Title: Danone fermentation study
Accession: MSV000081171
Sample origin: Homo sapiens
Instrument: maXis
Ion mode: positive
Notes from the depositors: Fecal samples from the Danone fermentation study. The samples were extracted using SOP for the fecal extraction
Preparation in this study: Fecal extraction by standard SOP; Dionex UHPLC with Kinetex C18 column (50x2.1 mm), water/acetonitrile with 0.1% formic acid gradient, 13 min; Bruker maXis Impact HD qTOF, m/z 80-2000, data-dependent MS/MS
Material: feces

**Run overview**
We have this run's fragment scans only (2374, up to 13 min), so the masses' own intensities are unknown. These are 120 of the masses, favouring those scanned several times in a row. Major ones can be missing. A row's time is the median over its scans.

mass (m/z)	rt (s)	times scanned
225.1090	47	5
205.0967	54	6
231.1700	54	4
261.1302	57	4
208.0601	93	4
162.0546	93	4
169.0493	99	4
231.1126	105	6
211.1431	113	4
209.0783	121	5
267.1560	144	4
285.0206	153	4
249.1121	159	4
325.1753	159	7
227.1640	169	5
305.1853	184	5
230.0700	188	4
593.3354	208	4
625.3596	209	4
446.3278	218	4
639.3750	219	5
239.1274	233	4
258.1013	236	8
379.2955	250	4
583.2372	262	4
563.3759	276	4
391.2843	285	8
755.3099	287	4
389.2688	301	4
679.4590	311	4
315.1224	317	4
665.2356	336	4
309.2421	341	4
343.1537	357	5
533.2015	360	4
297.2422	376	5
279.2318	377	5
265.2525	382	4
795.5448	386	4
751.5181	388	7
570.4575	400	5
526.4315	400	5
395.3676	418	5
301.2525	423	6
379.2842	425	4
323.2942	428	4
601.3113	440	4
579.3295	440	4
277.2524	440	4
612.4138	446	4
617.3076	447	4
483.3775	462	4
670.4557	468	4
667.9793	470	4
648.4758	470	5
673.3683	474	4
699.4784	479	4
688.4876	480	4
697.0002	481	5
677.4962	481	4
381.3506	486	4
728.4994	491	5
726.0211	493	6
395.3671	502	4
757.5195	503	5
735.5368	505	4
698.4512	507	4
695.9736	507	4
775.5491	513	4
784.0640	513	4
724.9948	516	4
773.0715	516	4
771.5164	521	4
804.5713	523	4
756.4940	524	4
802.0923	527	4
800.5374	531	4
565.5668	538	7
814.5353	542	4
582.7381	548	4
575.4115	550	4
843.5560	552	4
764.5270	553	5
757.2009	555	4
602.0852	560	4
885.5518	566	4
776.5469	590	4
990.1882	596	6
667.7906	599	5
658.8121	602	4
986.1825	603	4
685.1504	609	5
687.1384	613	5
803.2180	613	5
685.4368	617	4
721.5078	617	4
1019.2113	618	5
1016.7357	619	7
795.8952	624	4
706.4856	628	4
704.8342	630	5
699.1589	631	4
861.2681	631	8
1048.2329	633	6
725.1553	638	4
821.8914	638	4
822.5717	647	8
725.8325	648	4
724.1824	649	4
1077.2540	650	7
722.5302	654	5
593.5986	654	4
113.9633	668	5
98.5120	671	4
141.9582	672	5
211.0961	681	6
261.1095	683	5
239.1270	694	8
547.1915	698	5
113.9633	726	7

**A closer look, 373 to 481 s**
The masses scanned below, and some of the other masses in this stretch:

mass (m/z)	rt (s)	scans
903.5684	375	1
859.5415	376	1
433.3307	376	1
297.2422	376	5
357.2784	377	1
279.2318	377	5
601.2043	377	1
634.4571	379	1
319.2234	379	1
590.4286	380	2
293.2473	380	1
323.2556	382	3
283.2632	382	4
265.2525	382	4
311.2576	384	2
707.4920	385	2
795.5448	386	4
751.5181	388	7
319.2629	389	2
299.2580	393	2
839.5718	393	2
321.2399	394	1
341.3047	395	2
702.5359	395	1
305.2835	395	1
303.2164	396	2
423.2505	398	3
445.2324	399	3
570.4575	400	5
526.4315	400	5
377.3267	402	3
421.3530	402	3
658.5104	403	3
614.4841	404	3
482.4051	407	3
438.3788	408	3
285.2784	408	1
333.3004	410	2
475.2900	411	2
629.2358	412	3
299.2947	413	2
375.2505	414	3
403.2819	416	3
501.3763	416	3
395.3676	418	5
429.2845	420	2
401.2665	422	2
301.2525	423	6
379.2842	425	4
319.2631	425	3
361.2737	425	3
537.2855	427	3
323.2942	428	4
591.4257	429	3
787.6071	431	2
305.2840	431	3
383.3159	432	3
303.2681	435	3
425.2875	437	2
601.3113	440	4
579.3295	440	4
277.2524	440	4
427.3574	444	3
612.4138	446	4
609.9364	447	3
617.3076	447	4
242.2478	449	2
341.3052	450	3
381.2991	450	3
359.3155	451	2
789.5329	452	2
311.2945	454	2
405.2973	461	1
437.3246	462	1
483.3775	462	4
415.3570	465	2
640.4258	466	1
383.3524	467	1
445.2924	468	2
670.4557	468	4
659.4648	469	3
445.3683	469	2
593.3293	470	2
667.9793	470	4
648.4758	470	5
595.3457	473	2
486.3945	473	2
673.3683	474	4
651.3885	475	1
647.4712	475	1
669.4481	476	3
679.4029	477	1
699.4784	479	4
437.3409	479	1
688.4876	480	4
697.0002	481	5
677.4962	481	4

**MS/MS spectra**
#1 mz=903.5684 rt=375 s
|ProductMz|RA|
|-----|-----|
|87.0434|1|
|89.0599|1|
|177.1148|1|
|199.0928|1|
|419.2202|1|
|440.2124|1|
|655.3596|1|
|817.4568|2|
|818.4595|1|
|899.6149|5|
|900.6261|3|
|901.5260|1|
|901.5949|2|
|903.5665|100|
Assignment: Tentative composition C45H84NaO16+. This ion alone may not settle the call.

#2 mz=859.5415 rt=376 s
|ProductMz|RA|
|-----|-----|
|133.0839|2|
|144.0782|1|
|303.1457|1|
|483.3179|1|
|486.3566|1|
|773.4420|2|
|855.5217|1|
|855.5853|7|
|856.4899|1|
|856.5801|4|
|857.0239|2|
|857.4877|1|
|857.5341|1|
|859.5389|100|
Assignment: Tentative composition C43H80NaO15+. A better scan would help confirm this.

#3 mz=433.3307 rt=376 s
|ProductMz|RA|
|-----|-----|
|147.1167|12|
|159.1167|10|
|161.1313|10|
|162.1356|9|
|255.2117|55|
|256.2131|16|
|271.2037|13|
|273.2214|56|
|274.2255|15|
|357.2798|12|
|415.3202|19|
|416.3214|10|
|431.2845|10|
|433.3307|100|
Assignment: The ion is C27H45O4+. A better scan would help confirm this.

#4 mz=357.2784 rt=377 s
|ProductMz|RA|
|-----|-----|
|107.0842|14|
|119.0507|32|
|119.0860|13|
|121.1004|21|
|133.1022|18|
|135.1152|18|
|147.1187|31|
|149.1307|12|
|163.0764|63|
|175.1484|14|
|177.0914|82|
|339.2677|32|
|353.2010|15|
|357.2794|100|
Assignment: Tentative composition C24H37O2+.

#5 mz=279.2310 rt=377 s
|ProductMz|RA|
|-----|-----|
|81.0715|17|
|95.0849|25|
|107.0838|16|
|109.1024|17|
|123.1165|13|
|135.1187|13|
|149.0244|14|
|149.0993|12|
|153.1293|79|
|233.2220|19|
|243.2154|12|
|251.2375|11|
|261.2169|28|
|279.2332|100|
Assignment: By mass alone: 123.1165 C9H15+, 95.0849 C7H11+.

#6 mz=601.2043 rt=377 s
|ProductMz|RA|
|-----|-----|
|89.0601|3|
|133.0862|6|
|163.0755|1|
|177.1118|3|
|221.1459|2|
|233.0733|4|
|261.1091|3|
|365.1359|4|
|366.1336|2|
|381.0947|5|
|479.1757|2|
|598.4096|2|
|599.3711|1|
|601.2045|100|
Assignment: Tentative composition C32H34NaO10+. A better scan would help confirm this.

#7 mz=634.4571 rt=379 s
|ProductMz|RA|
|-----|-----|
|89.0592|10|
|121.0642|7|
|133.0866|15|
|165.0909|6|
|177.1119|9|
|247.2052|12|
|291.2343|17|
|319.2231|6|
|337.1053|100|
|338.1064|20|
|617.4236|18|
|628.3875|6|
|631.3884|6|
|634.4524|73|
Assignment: By mass alone: 165.0909 C10H13O2+, 89.0592 C4H9O2+.

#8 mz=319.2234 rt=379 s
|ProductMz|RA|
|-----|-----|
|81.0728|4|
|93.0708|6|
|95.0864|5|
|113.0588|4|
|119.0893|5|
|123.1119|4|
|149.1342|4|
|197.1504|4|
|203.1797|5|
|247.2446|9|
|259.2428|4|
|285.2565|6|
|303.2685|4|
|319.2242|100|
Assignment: Unknown.

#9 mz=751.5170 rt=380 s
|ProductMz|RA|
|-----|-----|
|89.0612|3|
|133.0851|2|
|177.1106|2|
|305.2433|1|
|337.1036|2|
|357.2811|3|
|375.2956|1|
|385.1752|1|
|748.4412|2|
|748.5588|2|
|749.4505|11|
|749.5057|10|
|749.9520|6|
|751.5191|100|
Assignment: Tentative composition C37H76NaO13+. This ion alone may not settle the call.

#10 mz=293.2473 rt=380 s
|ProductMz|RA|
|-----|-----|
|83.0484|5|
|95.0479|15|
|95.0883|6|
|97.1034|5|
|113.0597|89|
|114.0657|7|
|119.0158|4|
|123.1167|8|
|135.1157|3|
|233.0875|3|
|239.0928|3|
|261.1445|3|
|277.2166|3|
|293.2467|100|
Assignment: Tentative composition C19H33O2+. A better scan would help confirm this. Confidence 0.81.
Annotated peaks: 83.0484 = C5H7O+; 95.0479 = C6H7O+; 113.0597 = C6H9O2+; 123.1167 = C9H15+; 293.2467 = precursor
Possible structures for C19H32O2 [M+H]+ (probability): ethyl (2E,4E)-9-cyclohexyl-3,7-dimethylnona-2,4-dienoate, CCOC(=O)C=C(C)C=CCC(C)CCC1CCCCC1, p=0.10; CC(C=CCC(C)CCC(C)=C(C)C)=CC(=O)OC(C)C, p=0.06; Androstane-3,17-diol, CC12CCC3C(CCC4CC(O)CCC43C)C1CCC2O, p=0.05; cyclopropylmethyl 3,7,11-trimethyldodeca-2,4-dienoate, CC(C=CCC(C)CCCC(C)C)=CC(=O)OCC1CC1, p=0.03; something else, p=0.76

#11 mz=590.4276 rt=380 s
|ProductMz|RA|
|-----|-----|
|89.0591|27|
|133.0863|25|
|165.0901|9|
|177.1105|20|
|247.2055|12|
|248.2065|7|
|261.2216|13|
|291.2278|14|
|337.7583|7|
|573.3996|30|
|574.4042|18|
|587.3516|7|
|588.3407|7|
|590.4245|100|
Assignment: Tentative composition C31H60NO9+. A better scan would help confirm this.

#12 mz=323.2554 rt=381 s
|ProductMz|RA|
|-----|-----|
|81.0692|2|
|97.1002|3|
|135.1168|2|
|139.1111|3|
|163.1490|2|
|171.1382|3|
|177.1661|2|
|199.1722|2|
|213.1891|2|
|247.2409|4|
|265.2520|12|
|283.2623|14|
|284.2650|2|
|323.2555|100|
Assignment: Tentative composition C18H36NaO3+. Confidence 0.85.
Annotated peaks: 81.0692 = C6H9+; 97.1002 = C7H13+; 135.1168 = C10H15+; 139.1111 = C9H15O+; 171.1382 = C10H19O2+; 247.2409 = C18H31+; 265.2520 = C18H33O+; 283.2623 = C18H35O2+ (HNaO lost); 323.2555 = precursor

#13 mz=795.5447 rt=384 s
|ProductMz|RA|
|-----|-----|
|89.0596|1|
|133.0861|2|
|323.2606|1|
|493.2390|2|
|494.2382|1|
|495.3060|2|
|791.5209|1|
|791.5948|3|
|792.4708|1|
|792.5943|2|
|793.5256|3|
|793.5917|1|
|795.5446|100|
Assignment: Tentative composition C39H80NaO14+. This ion alone may not settle the call.

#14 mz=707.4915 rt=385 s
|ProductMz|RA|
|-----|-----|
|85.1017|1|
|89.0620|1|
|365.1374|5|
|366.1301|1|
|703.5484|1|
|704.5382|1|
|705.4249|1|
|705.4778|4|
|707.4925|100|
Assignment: Tentative composition C35H72NaO12+. This ion alone may not settle the call.

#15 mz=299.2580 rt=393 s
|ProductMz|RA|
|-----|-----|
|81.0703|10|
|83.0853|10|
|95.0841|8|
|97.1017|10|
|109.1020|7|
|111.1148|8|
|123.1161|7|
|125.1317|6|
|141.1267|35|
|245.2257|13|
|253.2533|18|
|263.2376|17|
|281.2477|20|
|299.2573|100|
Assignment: C18H35O3+; most likely C18H34O3 as [M+H]+. No structure assigned. Confidence 0.87.
Annotated peaks: 81.0703 = C6H9+; 83.0853 = C6H11+; 97.1017 = C7H13+; 123.1161 = C9H15+; 125.1317 = C9H17+; 141.1267 = C9H17O+; 245.2257 = C18H29+ (3 H2O lost); 281.2477 = C18H33O2+ (H2O lost); 299.2573 = precursor
Possible structures for C18H34O3 [M+H]+ (probability): 10-Oxooctadecanoic acid, CCCCCCCCC(=O)CCCCCCCCC(=O)O, p=0.26; FA 18:1+1O, CCCCCCCCC1OC1CCCCCCCC(=O)O, p=0.05; something else, p=0.69

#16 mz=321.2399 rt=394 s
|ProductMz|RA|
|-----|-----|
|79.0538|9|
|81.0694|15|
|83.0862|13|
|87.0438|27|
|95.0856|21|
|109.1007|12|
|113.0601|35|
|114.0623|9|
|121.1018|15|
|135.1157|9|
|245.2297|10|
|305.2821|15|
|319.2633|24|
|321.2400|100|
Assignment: Appears at about the same time as scan 15, and together they fit one molecule, C18H34O3, as [M+H]+ there and [M+Na]+ here. The ion is then C18H34NaO3+.
Annotated peaks: 79.0538 = C6H7+; 81.0694 = C6H9+; 83.0862 = C6H11+; 87.0438 = C4H7O2+; 95.0856 = C7H11+; 109.1007 = C8H13+; 113.0601 = C6H9O2+; 121.1018 = C9H13+; 135.1157 = C10H15+; 321.2400 = precursor

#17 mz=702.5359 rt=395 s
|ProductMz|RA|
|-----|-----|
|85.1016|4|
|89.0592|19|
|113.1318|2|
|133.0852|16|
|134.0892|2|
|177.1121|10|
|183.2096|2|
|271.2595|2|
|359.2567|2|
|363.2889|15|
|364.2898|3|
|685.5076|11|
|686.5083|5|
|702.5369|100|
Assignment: [M+NH4]+ of C35H72O12; a weak lead is CCCCCCCCCCCCCOCCOCCOCCOCCOCCOCCOCCOCCOCCOCCOCCO or something close to it. Confidence 0.51.
Annotated peaks: 85.1016 = C6H13+; 89.0592 = C4H9O2+; 113.1318 = C8H17+; 133.0852 = C6H13O3+; 177.1121 = C8H17O4+; 183.2096 = C13H27+; 359.2567 = C23H35O3+; 363.2889 = C23H39O3+; 685.5076 = C35H73O12+ (NH3 lost); 702.5369 = precursor
Possible structures for C35H72O12 [M+NH4]+ (probability): CCCCCCCCCCCCCOCCOCCOCCOCCOCCOCCOCCOCCOCCOCCOCCO, p=0.41; CC(C)CCCCCCCCCCOCCOCCOCCOCCOCCOCCOCCOCCOCCOCCOCCO, p=0.07; something else, p=0.52

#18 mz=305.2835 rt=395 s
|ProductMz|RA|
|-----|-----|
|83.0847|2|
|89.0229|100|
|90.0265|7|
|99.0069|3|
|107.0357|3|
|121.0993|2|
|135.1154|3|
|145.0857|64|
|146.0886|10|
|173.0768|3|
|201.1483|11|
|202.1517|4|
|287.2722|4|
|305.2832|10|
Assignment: The ion is C21H37O+. A better scan would help confirm this. Some main peaks are unassigned, so the spectrum may be mixed.

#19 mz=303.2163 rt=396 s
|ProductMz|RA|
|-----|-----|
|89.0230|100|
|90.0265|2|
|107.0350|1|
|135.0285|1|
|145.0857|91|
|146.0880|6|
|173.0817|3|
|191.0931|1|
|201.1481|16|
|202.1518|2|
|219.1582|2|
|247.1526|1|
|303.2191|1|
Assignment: Likely dibutyl 2-butoxybutanedioate, CCCCOC(=O)CC(OCCCC)C(=O)OCCCC (C16H30O5, [M+H]+). Confidence 0.72.
Annotated peaks: 89.0230 = C3H5O3+; 145.0857 = C7H13O3+; 201.1481 = C11H21O3+; 303.2191 = precursor
Possible structures for C16H30O5 [M+H]+ (probability): dibutyl 2-butoxybutanedioate, CCCCOC(=O)CC(OCCCC)C(=O)OCCCC, p=0.72; bis(2-methylpropyl) 2-(2-methylpropoxy)butanedioate, CC(C)COC(=O)CC(OCC(C)C)C(=O)OCC(C)C, p=0.03; something else, p=0.25

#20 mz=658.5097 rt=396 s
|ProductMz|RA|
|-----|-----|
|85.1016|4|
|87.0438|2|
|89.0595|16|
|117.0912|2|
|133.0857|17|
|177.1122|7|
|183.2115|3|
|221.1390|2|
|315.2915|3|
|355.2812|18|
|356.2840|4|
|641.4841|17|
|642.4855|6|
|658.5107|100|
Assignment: The ion is C33H72NO11+. Confidence 0.99.
Annotated peaks: 85.1016 = C6H13+; 87.0438 = C4H7O2+; 89.0595 = C4H9O2+; 117.0912 = C6H13O2+; 133.0857 = C6H13O3+; 177.1122 = C8H17O4+; 315.2915 = C22H37N+•; 641.4841 = C33H69O11+ (NH3 lost); 658.5107 = precursor

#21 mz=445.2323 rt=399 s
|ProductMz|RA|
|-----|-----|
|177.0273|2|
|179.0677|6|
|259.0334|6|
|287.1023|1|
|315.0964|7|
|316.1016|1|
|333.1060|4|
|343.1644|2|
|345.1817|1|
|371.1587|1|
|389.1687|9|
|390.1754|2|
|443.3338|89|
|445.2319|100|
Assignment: Tentative composition C20H39NaO7P+.

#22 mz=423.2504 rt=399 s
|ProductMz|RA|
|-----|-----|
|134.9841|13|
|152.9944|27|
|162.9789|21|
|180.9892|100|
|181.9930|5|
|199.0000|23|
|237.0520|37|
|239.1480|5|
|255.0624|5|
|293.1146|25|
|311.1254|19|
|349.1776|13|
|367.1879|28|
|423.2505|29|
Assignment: Likely dibutyl 2-dibutoxyphosphorylbutanedioate, CCCCOC(=O)CC(C(=O)OCCCC)P(=O)(OCCCC)OCCCC (C20H39O7P, [M+H]+). Confidence 0.76.
Annotated peaks: 134.9841 = C3H4O4P+; 152.9944 = C3H6O5P+; 162.9789 = C4H4O5P+; 180.9892 = C4H6O6P+; 199.0000 = C4H8O7P+; 237.0520 = C8H14O6P+; 255.0624 = C8H16O7P+; 293.1146 = C12H22O6P+; 311.1254 = C12H24O7P+; 349.1776 = C16H30O6P+ (C4H10O lost); 367.1879 = C16H32O7P+ (C4H8 lost); 423.2505 = precursor
Possible structures for C20H39O7P [M+H]+ (probability): dibutyl 2-dibutoxyphosphorylbutanedioate, CCCCOC(=O)CC(C(=O)OCCCC)P(=O)(OCCCC)OCCCC, p=0.76; something else, p=0.24

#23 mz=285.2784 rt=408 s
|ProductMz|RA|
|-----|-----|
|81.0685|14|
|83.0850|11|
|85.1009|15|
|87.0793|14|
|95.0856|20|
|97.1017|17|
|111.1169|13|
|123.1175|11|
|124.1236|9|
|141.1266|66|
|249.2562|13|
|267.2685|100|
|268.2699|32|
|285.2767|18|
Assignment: C18H37O2+; most likely C18H36O2 as [M+H]+. No structure assigned. Confidence 0.83.
Annotated peaks: 83.0850 = C6H11+; 85.1009 = C6H13+; 87.0793 = C5H11O+; 95.0856 = C7H11+; 97.1017 = C7H13+; 111.1169 = C8H15+; 123.1175 = C9H15+; 141.1266 = C9H17O+; 249.2562 = C18H33+ (2 H2O lost); 267.2685 = C18H35O+ (H2O lost); 285.2767 = precursor
Possible structures for C18H36O2 [M+H]+ (probability): octadec-9-ene-1,12-diol, CCCCCCC(O)CC=CCCCCCCCCO, p=0.04; 3-hydroxyoctadecan-2-one, CCCCCCCCCCCCCCCC(O)C(C)=O, p=0.04; 10-hydroxyoctadecan-9-one, CCCCCCCCC(=O)C(O)CCCCCCCC, p=0.03; something else, p=0.89

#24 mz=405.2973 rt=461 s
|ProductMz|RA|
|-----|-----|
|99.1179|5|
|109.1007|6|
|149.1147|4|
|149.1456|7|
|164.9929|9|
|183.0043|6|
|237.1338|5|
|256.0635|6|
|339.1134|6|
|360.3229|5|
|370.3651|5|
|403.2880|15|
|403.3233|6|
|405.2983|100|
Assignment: By mass alone: 109.1007 C8H13+.

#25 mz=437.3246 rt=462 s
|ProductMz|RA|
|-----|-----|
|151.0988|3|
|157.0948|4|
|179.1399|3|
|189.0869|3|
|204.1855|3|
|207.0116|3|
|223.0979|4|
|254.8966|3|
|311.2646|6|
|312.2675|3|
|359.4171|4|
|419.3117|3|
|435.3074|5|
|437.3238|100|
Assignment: Tentative composition C26H45O5+. A better scan would help confirm this.

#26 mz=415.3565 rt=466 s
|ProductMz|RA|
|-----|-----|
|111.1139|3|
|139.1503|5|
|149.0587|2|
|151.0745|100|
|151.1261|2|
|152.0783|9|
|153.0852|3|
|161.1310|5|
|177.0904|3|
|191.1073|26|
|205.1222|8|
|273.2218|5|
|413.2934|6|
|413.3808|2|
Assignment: Tentative composition C28H47O2+. A better scan would help confirm this. Confidence 0.81.
Annotated peaks: 151.0745 = C9H11O2+; 205.1222 = C13H17O2+; 273.2218 = C19H29O+
Possible structures for C28H46O2 [M+H]+ (probability): CC(C)=CCCC(C)CCCC(C)CCCC1(C)CCc2cc(O)c(C)c(C)c2O1, p=0.05; CC(C)=CCCC(C)CCCC(C)CCCC1(C)CCc2c(C)c(O)cc(C)c2O1, p=0.03; CC(=CCCC1(C)CCc2cc(O)c(C)c(C)c2O1)CCCC(C)CCCC(C)C, p=0.03; CC(=CCCC(C)CCCC1(C)CCc2c(C)c(O)cc(C)c2O1)CCCC(C)C, p=0.03; CC(=CCCC(C)CCCC1(C)CCc2cc(O)c(C)c(C)c2O1)CCCC(C)C, p=0.03; something else, p=0.83

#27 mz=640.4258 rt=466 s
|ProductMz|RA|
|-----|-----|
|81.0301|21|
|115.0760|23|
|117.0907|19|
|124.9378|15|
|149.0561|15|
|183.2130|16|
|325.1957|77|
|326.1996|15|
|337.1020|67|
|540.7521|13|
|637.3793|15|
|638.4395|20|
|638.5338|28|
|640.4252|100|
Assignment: By mass alone: 117.0907 C6H13O2+.

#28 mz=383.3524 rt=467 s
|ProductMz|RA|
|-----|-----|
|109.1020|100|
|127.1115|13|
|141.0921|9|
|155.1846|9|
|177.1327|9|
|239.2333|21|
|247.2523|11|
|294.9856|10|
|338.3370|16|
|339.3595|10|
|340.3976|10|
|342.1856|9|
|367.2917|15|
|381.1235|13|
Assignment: The ion is C24H47O3+. A better scan would help confirm this.

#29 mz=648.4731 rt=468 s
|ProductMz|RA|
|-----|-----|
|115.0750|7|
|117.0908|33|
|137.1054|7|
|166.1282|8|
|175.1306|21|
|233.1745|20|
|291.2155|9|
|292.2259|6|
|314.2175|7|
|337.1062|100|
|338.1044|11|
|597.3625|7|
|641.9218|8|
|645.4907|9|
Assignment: By mass alone: 117.0908 C6H13O2+, 115.0750 C6H11O2+.

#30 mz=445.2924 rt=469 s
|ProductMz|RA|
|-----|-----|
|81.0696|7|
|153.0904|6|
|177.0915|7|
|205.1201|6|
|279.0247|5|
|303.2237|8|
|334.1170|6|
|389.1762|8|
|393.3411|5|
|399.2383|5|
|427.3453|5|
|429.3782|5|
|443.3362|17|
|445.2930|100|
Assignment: Tentative composition C25H42NaO5+. This ion alone may not settle the call.

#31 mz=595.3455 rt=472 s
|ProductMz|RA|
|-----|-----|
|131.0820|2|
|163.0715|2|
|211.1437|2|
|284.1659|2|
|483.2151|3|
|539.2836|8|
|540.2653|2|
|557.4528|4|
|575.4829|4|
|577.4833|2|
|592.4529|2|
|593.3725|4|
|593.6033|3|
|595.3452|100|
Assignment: Tentative composition C30H52NaO10+. This ion alone may not settle the call.

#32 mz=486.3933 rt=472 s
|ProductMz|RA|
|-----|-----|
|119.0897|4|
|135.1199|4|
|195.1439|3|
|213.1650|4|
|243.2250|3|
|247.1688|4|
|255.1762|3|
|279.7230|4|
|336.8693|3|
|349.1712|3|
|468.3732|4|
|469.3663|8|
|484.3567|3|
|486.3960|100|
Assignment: Mass differences fit NH3 to 469.3663.

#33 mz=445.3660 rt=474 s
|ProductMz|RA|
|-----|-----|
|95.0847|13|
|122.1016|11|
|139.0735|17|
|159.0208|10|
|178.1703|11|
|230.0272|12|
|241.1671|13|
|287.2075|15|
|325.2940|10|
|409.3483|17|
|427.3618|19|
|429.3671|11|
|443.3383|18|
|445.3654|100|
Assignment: The ion is C29H49O3+. A better scan would help confirm this.

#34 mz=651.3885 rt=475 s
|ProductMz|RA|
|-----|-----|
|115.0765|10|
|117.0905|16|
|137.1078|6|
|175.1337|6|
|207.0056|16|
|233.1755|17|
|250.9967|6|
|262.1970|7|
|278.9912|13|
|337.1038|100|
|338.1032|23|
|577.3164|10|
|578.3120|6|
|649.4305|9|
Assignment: Tentative composition C39H55O8+. A better scan would help confirm this.

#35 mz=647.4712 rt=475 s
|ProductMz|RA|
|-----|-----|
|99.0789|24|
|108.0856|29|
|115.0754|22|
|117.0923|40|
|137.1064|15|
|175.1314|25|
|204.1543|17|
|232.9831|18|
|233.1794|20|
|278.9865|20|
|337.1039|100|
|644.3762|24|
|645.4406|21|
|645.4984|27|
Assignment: By mass alone: 137.1064 C8H13N2+, 115.0754 C6H11O2+.

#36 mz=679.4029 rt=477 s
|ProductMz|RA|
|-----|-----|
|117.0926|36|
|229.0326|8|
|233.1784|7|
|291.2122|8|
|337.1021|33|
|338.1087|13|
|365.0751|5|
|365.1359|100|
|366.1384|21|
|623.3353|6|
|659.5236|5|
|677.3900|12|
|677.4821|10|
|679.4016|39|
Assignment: Tentative composition C37H59O11+. A better scan would help confirm this.

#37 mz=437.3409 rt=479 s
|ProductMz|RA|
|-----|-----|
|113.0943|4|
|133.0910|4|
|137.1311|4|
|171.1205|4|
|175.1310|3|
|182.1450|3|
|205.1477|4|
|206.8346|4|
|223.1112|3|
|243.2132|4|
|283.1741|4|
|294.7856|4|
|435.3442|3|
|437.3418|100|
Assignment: Tentative composition C30H45O2+. A better scan would help confirm this.

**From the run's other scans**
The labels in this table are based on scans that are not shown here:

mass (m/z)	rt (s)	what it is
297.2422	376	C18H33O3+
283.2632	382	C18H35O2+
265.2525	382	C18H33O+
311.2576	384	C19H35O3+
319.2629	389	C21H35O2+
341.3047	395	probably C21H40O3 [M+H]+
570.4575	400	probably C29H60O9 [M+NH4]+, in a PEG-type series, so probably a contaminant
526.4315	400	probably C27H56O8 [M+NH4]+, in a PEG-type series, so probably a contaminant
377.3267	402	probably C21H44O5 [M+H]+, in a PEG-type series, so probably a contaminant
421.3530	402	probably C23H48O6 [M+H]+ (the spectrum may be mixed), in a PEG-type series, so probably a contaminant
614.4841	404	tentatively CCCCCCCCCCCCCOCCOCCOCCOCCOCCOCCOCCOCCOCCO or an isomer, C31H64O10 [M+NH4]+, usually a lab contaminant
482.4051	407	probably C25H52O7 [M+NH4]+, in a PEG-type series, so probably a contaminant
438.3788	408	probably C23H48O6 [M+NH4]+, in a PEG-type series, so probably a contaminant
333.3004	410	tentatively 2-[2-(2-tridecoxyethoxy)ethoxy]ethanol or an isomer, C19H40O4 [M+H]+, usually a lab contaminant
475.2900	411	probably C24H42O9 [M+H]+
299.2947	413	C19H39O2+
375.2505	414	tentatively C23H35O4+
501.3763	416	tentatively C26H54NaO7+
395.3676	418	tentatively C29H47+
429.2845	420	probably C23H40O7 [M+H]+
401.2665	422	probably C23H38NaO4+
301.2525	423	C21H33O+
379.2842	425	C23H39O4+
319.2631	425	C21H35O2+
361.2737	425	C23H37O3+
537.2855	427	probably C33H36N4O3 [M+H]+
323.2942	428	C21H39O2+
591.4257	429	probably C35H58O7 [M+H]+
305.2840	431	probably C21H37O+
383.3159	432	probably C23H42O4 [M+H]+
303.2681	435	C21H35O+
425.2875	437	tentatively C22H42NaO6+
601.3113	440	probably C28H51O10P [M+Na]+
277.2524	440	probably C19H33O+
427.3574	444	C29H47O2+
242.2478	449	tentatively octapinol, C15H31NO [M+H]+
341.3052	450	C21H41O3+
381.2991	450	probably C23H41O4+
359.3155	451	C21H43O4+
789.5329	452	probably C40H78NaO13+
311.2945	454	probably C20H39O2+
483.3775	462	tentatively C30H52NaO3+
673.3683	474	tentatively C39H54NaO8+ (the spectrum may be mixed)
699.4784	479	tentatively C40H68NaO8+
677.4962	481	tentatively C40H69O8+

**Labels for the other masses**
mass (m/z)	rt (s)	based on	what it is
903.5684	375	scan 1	tentatively C45H84NaO16+
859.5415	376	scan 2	tentatively C43H80NaO15+
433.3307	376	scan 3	probably C27H45O4+
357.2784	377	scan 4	tentatively C24H37O2+
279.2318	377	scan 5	no label
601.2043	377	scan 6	tentatively C32H34NaO10+
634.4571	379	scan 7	no label
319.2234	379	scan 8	no label
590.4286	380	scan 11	tentatively C31H60NO9+
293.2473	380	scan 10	tentatively C19H33O2+
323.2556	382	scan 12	tentatively C18H36NaO3+
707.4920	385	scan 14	tentatively C35H72NaO12+
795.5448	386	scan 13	tentatively C39H80NaO14+
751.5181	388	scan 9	tentatively C37H76NaO13+
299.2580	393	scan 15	probably C18H34O3 [M+H]+
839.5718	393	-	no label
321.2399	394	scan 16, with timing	probably [M+Na]+ of the molecule that gives 299.2580 (C18H34O3)
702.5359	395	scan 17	tentatively CCCCCCCCCCCCCOCCOCCOCCOCCOCCOCCOCCOCCOCCOCCOCCO or an isomer, C35H72O12 [M+NH4]+, usually a lab contaminant
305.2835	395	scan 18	probably C21H37O+ (the spectrum may be mixed)
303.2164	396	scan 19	likely dibutyl 2-butoxybutanedioate, C16H30O5 [M+H]+, usually a lab contaminant
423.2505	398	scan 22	likely dibutyl 2-dibutoxyphosphorylbutanedioate, C20H39O7P [M+H]+, usually a lab contaminant
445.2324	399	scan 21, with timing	probably [M+Na]+ of the molecule that gives 423.2505 (likely dibutyl 2-dibutoxyphosphorylbutanedioate), usually a lab contaminant
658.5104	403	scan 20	C33H72NO11+, in a PEG-type series, so probably a contaminant
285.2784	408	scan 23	probably C18H36O2 [M+H]+
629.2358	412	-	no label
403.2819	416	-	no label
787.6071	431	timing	probably [2M+Na]+ of the molecule that gives 383.3159 (C23H42O4)
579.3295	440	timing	probably [M+H]+ of the molecule that gives 601.3113 (C28H51O10P)
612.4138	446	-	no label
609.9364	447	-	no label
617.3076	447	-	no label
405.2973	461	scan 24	no label
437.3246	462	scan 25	tentatively C26H45O5+
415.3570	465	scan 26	tentatively C28H47O2+
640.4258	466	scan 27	no label
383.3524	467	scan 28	probably C24H47O3+
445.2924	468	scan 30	tentatively C25H42NaO5+
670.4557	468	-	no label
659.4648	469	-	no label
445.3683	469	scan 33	probably C29H49O3+
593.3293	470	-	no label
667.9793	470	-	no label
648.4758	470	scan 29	no label
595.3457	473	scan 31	tentatively C30H52NaO10+
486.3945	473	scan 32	no label
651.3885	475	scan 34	tentatively C39H55O8+
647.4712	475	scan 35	no label
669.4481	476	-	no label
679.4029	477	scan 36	tentatively C37H59O11+
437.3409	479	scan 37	tentatively C30H45O2+
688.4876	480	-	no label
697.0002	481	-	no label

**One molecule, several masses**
- At 393 s, 2 masses probably come from one molecule, C18H34O3: 299.2580 [M+H]+ and 321.2399 [M+Na]+.
- At 398 s, 2 masses probably come from one molecule, likely dibutyl 2-dibutoxyphosphorylbutanedioate (C20H39O7P), usually a lab contaminant: 423.2505 [M+H]+ and 445.2324 [M+Na]+.
- At 432 s, 2 masses probably come from one molecule, C23H42O4: 383.3159 [M+H]+ and 787.6071 [2M+Na]+.
- At 440 s, 2 masses probably come from one molecule, C28H51O10P: 601.3113 [M+Na]+ and 579.3295 [M+H]+.